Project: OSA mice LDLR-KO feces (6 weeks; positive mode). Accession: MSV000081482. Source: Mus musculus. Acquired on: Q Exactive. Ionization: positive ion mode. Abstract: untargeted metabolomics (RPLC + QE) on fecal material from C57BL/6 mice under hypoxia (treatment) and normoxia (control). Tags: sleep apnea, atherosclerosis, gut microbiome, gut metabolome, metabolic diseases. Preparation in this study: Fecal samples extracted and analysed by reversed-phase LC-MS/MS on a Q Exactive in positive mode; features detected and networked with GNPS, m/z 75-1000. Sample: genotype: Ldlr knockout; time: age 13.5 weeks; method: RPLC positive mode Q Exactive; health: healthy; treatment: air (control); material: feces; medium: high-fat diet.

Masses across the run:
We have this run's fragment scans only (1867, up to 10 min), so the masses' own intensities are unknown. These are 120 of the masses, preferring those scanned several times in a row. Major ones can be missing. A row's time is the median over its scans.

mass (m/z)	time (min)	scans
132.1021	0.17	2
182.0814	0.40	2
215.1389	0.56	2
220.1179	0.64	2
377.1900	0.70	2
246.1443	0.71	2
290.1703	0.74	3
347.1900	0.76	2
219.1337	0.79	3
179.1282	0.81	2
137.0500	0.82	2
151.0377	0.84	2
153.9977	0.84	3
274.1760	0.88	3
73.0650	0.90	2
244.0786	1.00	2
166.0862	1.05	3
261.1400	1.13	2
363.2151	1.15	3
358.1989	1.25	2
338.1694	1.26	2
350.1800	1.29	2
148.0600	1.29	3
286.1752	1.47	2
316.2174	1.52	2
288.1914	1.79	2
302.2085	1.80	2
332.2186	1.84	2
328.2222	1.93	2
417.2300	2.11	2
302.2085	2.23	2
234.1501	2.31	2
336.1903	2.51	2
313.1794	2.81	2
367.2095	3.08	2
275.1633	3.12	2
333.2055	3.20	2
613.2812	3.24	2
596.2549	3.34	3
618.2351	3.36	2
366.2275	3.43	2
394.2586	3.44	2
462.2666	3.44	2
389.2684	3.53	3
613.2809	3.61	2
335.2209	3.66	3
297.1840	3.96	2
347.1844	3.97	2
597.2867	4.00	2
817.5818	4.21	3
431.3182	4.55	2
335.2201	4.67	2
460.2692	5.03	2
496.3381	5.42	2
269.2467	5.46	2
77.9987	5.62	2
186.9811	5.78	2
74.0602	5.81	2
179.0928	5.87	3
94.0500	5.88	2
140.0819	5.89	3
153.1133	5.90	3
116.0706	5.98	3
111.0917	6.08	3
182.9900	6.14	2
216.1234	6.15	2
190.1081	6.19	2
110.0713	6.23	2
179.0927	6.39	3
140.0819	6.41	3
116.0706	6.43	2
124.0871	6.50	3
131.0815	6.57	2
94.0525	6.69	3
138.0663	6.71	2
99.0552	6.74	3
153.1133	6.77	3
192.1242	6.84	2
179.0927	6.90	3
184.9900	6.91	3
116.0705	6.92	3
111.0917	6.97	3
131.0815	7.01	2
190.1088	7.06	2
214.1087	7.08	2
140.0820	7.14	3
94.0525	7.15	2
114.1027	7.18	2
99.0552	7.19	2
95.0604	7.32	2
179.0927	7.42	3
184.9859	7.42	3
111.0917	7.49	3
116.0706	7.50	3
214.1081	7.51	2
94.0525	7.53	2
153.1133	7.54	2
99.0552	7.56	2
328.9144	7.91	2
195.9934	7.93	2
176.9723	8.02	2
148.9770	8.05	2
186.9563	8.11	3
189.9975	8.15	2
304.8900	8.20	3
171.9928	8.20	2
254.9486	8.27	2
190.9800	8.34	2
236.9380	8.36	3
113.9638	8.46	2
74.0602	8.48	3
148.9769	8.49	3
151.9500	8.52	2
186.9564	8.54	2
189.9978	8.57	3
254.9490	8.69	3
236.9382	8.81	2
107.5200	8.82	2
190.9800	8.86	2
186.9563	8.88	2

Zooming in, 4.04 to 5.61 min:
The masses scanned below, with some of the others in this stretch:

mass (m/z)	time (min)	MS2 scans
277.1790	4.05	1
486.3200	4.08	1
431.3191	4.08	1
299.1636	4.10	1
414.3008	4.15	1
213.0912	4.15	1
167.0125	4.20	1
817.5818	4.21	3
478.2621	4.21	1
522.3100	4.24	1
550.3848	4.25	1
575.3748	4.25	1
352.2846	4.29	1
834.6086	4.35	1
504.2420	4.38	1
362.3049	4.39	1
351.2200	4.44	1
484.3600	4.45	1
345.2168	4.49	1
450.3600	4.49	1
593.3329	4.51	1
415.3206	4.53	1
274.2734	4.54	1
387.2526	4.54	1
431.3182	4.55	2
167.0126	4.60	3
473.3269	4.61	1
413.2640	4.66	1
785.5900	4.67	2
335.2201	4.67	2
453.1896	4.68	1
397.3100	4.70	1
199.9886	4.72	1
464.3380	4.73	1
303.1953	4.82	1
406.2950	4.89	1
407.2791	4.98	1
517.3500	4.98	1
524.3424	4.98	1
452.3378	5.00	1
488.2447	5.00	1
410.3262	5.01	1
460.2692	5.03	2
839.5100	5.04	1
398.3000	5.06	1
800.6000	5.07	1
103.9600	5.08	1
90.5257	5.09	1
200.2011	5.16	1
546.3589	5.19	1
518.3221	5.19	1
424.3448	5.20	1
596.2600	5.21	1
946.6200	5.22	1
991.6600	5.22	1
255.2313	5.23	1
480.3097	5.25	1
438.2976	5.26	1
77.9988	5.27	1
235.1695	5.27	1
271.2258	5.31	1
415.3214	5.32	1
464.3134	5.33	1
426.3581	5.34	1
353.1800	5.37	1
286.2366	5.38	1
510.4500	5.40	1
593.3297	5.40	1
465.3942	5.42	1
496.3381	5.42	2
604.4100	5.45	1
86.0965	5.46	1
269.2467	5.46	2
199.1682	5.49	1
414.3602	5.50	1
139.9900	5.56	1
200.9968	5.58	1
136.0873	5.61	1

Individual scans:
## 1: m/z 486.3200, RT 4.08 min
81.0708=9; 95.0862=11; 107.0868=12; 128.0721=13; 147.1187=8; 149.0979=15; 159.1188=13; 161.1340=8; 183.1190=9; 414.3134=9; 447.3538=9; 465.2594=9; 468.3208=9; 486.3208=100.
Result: Composition C29H44NO5+; not identified further. This scan alone may not settle the call.

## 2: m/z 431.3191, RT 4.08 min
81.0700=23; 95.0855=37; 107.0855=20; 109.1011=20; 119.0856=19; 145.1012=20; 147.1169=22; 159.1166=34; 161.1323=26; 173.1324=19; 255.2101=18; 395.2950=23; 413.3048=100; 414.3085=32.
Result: Likely CC(CCCC(CO)C(=O)O)C1CCC2C3C(O)CC4CC(O)CCC4(C)C3CC(O)C12C or a close isomer (C27H46O6, [M+H-2H2O]+). Class: Steroids and steroid derivatives.
Peak formulas, by exact mass:
  413.3048 C27H41O3+ (loss of H2O)
  395.2950 C27H39O2+ (loss of 2 H2O)
  255.2101 C19H27+
  173.1324 C13H17+
  161.1323 C12H17+
  159.1166 C12H15+
  147.1169 C11H15+
  145.1012 C11H13+
  119.0856 C9H11+
  109.1011 C8H13+
  107.0855 C8H11+
  95.0855 C7H11+
  81.0700 C6H9+
Chance of each structure for C27H46O6 [M+H-2H2O]+:
  0.32 CC(CCCC(CO)C(=O)O)C1CCC2C3C(O)CC4CC(O)CCC4(C)C3CC(O)C12C
  0.07 CC(CCC(O)C(C)C(=O)O)C1CCC2C3C(O)CC4CC(O)CCC4(C)C3CC(O)C12C
  0.04 CC(CC(O)CC(C)C1CCC2C3C(O)CC4CC(O)CCC4(C)C3CC(O)C12C)C(=O)O
  0.57 other

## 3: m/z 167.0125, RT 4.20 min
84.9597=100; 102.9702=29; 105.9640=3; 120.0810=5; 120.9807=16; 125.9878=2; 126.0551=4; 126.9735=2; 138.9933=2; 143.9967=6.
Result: Likely inorganic or metal-containing ion.

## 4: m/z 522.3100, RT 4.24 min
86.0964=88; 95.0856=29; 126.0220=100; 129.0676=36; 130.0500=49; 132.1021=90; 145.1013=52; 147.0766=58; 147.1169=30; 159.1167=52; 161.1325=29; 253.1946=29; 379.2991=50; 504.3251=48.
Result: Low-mass fragments fit 161.1325 C12H17+, 159.1167 C12H15+, 147.1169 C11H15+, 145.1013 C11H13+, 130.0500 C5H8NO3+, 95.0856 C7H11+, 86.0964 C5H12N+. Often a marker: 86.0964 (leucine or isoleucine immonium); isomers are possible. No confident formula. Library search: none.

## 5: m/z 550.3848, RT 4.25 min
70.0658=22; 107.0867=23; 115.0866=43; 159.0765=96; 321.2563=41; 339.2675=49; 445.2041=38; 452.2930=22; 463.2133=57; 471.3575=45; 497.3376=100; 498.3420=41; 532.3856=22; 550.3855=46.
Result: Likely Citrulline-UDCA, CC(CCC(=O)NC(CCCNC(N)=O)C(=O)O)C1CCC2C3C(O)CC4CC(O)CCC4(C)C3CCC12C or a close isomer (C30H51N3O6, [M+H]+). Class: Steroids and steroid derivatives.
Peak formulas, by exact mass:
  550.3855 C30H52N3O6+ (precursor)
  497.3376 C30H45N2O4+ (loss of 2 H2O + NH3)
  471.3575 C29H47N2O3+ (loss of CH5NO3)
  452.2930 C27H38N3O3+
  339.2675 C24H35O+
  159.0765 C6H11N2O3+
  115.0866 C5H11N2O+
  70.0658 C4H8N+

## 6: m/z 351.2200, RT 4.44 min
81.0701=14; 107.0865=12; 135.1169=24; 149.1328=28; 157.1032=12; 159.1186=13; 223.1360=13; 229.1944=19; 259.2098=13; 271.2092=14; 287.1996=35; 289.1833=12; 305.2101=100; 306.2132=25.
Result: Low-mass fragments fit 149.1328 C11H17+, 135.1169 C10H15+, 107.0865 C8H11+, 81.0701 C6H9+. No confident formula. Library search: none.

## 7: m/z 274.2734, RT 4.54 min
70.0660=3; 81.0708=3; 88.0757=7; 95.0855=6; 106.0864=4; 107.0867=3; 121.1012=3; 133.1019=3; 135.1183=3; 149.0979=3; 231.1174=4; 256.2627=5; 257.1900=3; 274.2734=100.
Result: Composition C16H36NO2+; not identified further.

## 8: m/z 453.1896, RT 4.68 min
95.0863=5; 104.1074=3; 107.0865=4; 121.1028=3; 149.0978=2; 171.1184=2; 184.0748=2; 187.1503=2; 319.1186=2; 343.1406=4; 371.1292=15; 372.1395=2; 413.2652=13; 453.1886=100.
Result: Tentative composition C24H30NaO7+. This ion alone may not settle the call.

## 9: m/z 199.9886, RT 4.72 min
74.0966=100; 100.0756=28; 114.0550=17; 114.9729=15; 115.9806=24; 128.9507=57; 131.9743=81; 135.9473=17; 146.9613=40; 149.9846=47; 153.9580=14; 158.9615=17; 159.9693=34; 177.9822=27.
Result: Likely inorganic or metal-containing ion.

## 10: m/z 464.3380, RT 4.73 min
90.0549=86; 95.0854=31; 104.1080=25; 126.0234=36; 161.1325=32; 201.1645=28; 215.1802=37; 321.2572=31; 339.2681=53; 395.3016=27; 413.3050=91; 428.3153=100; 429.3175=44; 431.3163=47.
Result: Tentatively Ala-DCA, CC(NC(=O)CCC(C)C1CCC2C3CCC4CC(O)CCC4(C)C3CC(O)C12C)C(=O)O or a related isomer (C27H45NO5, [M+H]+). Class: Steroids and steroid derivatives.
Peak formulas, by exact mass:
  428.3153 C27H42NO3+ (loss of 2 H2O)
  395.3016 C23H41NO4+•
  339.2681 C24H35O+
  321.2572 C24H33+
  215.1802 C16H23+
  201.1645 C15H21+
  161.1325 C12H17+
  104.1080 C5H14NO+
  95.0854 C7H11+
  90.0549 C3H8NO2+

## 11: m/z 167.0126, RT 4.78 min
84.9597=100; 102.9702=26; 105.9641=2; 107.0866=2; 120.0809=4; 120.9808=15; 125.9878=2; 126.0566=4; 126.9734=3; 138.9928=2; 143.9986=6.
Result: Probably not a sample metabolite as such: calcium adduct ion, CaC5H7N2O2+.

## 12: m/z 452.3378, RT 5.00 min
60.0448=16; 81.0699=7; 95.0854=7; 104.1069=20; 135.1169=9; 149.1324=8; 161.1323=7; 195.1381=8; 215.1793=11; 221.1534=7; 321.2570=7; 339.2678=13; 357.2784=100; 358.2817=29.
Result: Ion C26H46NO5+, likely [M+NH4]+ of C26H42O5; structure open. Class: Steroids and steroid derivatives.
Peak formulas, by exact mass:
  357.2784 C24H37O2+
  339.2678 C24H35O+
  321.2570 C24H33+
  221.1534 C14H21O2+
  215.1793 C16H23+
  195.1381 C12H19O2+
  161.1323 C12H17+
  149.1324 C11H17+
  135.1169 C10H15+
  95.0854 C7H11+
  81.0699 C6H9+
Chance of each structure for C26H42O5 [M+NH4]+:
  0.11 CC(=O)OC1CC2CC(O)CCC2(C)C2CCC3(C)C(C(C)CCC(=O)O)CCC3C12
  0.10 CC(=O)OC1CCC2(C)C(CCC3C2CC(O)C2(C)C(C(C)CCC(=O)O)CCC32)C1
  0.09 CC(=O)OC1CCC2(C)C(C1)CC(O)C1C2CCC2(C)C(C(C)CCC(=O)O)CCC12
  0.05 CC(=O)OC1CC2C(CCC3CC(O)CCC32C)C2CCC(C(C)CCC(=O)O)C12C
  0.65 other

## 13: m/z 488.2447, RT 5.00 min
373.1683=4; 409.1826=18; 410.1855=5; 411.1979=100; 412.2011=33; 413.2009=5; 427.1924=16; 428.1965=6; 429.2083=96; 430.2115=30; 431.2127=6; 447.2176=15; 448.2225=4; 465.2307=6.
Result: Formula candidates: C30H34NO5+, score 0.21. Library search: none.

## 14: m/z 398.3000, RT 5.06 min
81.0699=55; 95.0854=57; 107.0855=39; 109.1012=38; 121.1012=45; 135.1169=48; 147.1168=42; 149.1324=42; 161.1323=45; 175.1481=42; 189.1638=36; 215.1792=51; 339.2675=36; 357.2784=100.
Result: Low-mass fragments fit 161.1323 C12H17+, 149.1324 C11H17+, 147.1168 C11H15+, 135.1169 C10H15+, 121.1012 C9H13+, 109.1012 C8H13+, 107.0855 C8H11+, 95.0854 C7H11+, 81.0699 C6H9+. No confident formula. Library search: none.

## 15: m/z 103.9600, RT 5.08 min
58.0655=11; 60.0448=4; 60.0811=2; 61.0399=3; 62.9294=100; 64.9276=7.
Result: Likely inorganic or metal-containing ion.

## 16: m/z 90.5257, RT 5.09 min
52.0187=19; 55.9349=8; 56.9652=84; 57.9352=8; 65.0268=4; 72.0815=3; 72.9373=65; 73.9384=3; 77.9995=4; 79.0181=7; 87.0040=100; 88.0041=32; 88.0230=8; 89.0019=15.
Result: No confident formula. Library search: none.

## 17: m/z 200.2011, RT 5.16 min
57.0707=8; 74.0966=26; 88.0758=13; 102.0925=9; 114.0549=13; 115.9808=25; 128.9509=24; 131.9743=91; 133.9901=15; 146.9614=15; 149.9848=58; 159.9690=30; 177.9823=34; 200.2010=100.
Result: Composition C12H26NO+; not identified further. This scan alone may not settle the call. Some main peaks are unassigned, so the spectrum may be mixed.

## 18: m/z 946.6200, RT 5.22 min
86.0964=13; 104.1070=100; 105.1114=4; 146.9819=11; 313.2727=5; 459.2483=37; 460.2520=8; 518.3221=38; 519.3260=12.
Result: Low-mass fragments fit 104.1070 C5H14NO+, 86.0964 C5H12N+. Often a marker: 104.1070 (choline); isomers are possible. No confident formula. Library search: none.

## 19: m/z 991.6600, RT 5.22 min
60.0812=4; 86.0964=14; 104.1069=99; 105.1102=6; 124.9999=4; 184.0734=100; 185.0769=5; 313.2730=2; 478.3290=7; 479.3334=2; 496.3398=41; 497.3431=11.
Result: Low-mass fragments fit 104.1069 C5H14NO+, 86.0964 C5H12N+. Often a marker: 104.1069 (choline); isomers are possible. No confident formula. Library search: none.

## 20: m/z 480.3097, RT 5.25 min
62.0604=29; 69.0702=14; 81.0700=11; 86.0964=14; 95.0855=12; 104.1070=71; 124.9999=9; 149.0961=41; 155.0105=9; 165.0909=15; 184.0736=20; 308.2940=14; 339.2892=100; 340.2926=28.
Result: Tentative composition C23H47NO7P+. Class: Glycerophospholipids.
Peak formulas, by exact mass:
  339.2892 C21H39O3+
  308.2940 C20H38NO+
  184.0736 C5H15NO4P+
  165.0909 C10H13O2+
  155.0105 C3H8O5P+
  149.0961 C10H13O+
  124.9999 C2H6O4P+
  104.1070 C5H14NO+
  95.0855 C7H11+
  86.0964 C5H12N+
  81.0700 C6H9+
  69.0702 C5H9+
  62.0604 C2H8NO+

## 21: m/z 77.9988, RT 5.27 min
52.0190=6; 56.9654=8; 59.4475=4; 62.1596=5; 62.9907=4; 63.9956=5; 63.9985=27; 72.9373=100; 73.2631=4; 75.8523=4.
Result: Likely inorganic or metal-containing ion. This scan alone may not settle the call.

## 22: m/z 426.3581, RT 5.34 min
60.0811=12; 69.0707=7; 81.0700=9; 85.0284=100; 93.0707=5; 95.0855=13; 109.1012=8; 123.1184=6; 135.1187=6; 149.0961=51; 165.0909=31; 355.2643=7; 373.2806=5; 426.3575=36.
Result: Formula candidates: C25H48NO4+, score 0.69. Top candidate: [M+H]+ of C25H47NO4. If C25H48NO4+: assigned ions: 165.0909 C10H13O2+, 149.0961 C10H13O+, 109.1012 C8H13+, 95.0855 C7H11+, 93.0707 C7H9+, 85.0284 C4H5O2+, 81.0700 C6H9+, 69.0707 C5H9+, 60.0811 C3H10N+. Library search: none.

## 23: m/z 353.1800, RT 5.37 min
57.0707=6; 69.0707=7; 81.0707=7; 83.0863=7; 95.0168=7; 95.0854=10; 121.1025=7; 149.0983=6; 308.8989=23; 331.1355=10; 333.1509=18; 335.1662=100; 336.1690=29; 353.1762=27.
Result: Low-mass fragments fit 95.0854 C7H11+, 83.0863 C6H11+, 81.0707 C6H9+, 69.0707 C5H9+, 57.0707 C4H9+. Formula candidates: C19H29O4S+, score 0.18. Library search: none.

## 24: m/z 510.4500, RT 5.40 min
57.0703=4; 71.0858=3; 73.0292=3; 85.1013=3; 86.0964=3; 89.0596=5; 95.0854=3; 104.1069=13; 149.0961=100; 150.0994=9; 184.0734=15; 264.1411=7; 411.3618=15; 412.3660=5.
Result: Low-mass fragments fit 104.1069 C5H14NO+. Formula candidates: C31H60NO4+, score 0.49. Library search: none.

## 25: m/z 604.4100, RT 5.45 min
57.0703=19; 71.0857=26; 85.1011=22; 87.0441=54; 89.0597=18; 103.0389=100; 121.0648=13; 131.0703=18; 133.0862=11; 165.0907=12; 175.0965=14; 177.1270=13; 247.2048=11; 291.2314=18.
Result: Tentatively CCCCCCCCCc1ccc(OCCOCCOCCOCCOCCOCCOCCOCC(=O)O)cc1 (C31H54O10, [M+NH4]+).
Peak formulas, by exact mass:
  291.2314 C19H31O2+
  247.2048 C17H27O+
  177.1270 C12H17O+
  175.0965 C8H15O4+
  165.0907 C10H13O2+
  133.0862 C6H13O3+
  131.0703 C6H11O3+
  121.0648 C8H9O+
  103.0389 C4H7O3+
  89.0597 C4H9O2+
  87.0441 C4H7O2+
  85.1011 C6H13+
  71.0857 C5H11+
  57.0703 C4H9+
Chance of each structure for C31H54O10 [M+NH4]+:
  0.68 CCCCCCCCCc1ccc(OCCOCCOCCOCCOCCOCCOCCOCC(=O)O)cc1
  0.05 CCC(C)CCC(CC)c1ccc(OCCOCCOCCOCCOCCOCCOCCOCC(=O)O)cc1
  0.27 other

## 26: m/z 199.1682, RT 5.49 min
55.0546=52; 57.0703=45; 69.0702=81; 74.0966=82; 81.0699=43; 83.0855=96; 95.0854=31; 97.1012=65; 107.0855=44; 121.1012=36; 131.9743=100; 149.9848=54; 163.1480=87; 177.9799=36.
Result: Composition C12H23O2+; not identified further.
Peak formulas, by exact mass:
  163.1480 C12H19+ (loss of 2 H2O)
  121.1012 C9H13+
  107.0855 C8H11+
  97.1012 C7H13+
  95.0854 C7H11+
  83.0855 C6H11+
  81.0699 C6H9+
  69.0702 C5H9+
  57.0703 C4H9+
  55.0546 C4H7+

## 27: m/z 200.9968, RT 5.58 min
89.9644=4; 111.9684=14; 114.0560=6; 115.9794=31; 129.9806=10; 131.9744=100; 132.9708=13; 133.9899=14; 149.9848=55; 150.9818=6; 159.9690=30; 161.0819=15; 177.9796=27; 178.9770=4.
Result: Likely inorganic or metal-containing ion.

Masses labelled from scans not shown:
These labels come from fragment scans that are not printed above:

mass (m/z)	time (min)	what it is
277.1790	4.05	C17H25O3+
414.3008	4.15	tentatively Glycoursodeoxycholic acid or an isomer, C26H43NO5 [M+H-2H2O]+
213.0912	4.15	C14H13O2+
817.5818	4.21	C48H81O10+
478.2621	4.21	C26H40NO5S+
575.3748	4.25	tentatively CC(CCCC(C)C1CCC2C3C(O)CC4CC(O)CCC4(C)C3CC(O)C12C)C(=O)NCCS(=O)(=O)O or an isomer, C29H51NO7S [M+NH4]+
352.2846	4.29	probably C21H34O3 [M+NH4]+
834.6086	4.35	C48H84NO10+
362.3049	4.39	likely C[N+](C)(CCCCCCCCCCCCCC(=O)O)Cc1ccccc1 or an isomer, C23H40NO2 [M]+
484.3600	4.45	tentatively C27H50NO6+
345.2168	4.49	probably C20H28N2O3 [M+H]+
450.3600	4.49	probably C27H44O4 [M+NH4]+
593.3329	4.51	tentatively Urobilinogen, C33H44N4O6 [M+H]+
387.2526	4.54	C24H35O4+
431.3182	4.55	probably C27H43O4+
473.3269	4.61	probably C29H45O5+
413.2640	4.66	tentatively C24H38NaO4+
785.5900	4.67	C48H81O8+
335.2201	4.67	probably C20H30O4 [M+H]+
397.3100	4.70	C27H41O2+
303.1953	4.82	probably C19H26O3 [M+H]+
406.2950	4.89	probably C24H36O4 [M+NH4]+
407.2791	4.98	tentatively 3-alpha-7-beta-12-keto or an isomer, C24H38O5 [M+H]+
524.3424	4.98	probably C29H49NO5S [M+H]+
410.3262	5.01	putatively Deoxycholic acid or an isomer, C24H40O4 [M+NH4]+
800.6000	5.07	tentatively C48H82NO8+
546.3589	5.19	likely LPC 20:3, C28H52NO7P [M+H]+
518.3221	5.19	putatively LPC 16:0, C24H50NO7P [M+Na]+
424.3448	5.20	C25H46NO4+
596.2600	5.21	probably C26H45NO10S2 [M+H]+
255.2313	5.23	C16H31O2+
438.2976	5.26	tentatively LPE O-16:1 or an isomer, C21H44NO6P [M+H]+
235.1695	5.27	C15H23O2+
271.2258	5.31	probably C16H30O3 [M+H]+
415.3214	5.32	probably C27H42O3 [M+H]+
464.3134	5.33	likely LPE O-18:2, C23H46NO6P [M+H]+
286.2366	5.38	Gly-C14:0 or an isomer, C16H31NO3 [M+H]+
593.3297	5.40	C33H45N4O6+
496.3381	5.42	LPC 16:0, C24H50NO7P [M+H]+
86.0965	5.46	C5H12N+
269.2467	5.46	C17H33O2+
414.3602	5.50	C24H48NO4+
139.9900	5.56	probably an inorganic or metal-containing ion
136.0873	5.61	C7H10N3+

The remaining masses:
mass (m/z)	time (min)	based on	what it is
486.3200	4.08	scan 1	probably C29H44NO5+
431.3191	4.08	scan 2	likely CC(CCCC(CO)C(=O)O)C1CCC2C3C(O)CC4CC(O)CCC4(C)C3CC(O)C12C or an isomer, C27H46O6 [M+H-2H2O]+
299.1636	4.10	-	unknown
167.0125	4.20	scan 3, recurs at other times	probably an inorganic or metal-containing ion (perhaps background, or a peak's tail)
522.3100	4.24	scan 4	unknown
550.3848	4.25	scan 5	likely Citrulline-UDCA or an isomer, C30H51N3O6 [M+H]+
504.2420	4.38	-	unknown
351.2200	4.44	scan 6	unknown
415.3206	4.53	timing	probably [M+H-H2O]+ of the molecule that gives 450.3600 (C27H44O4)
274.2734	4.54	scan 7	probably C16H36NO2+
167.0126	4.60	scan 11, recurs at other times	probably a calcium adduct ion (perhaps background, or a peak's tail)
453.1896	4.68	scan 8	tentatively C24H30NaO7+
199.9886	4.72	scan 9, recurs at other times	probably an inorganic or metal-containing ion (perhaps background, or a peak's tail)
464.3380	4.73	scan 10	tentatively Ala-DCA or an isomer, C27H45NO5 [M+H]+
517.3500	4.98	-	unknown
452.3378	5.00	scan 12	probably C26H42O5 [M+NH4]+
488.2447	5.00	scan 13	unknown
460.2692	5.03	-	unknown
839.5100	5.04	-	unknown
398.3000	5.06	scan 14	unknown
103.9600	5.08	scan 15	probably an inorganic or metal-containing ion
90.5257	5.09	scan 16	unknown
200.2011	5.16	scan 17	probably C12H26NO+ (the spectrum may be mixed)
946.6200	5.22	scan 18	unknown
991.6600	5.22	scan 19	unknown
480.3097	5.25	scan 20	tentatively C23H47NO7P+
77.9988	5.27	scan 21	probably an inorganic or metal-containing ion
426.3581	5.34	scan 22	unknown
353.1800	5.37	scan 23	unknown
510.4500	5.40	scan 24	unknown
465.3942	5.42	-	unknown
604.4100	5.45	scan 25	tentatively CCCCCCCCCc1ccc(OCCOCCOCCOCCOCCOCCOCCOCC(=O)O)cc1, C31H54O10 [M+NH4]+, usually a lab contaminant
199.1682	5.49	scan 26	C12H23O2+
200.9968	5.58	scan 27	probably an inorganic or metal-containing ion

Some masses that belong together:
- At 4.49 min, 2 masses probably come from one molecule, C27H44O4: 450.3600 [M+NH4]+ and 415.3206 [M+H-H2O]+.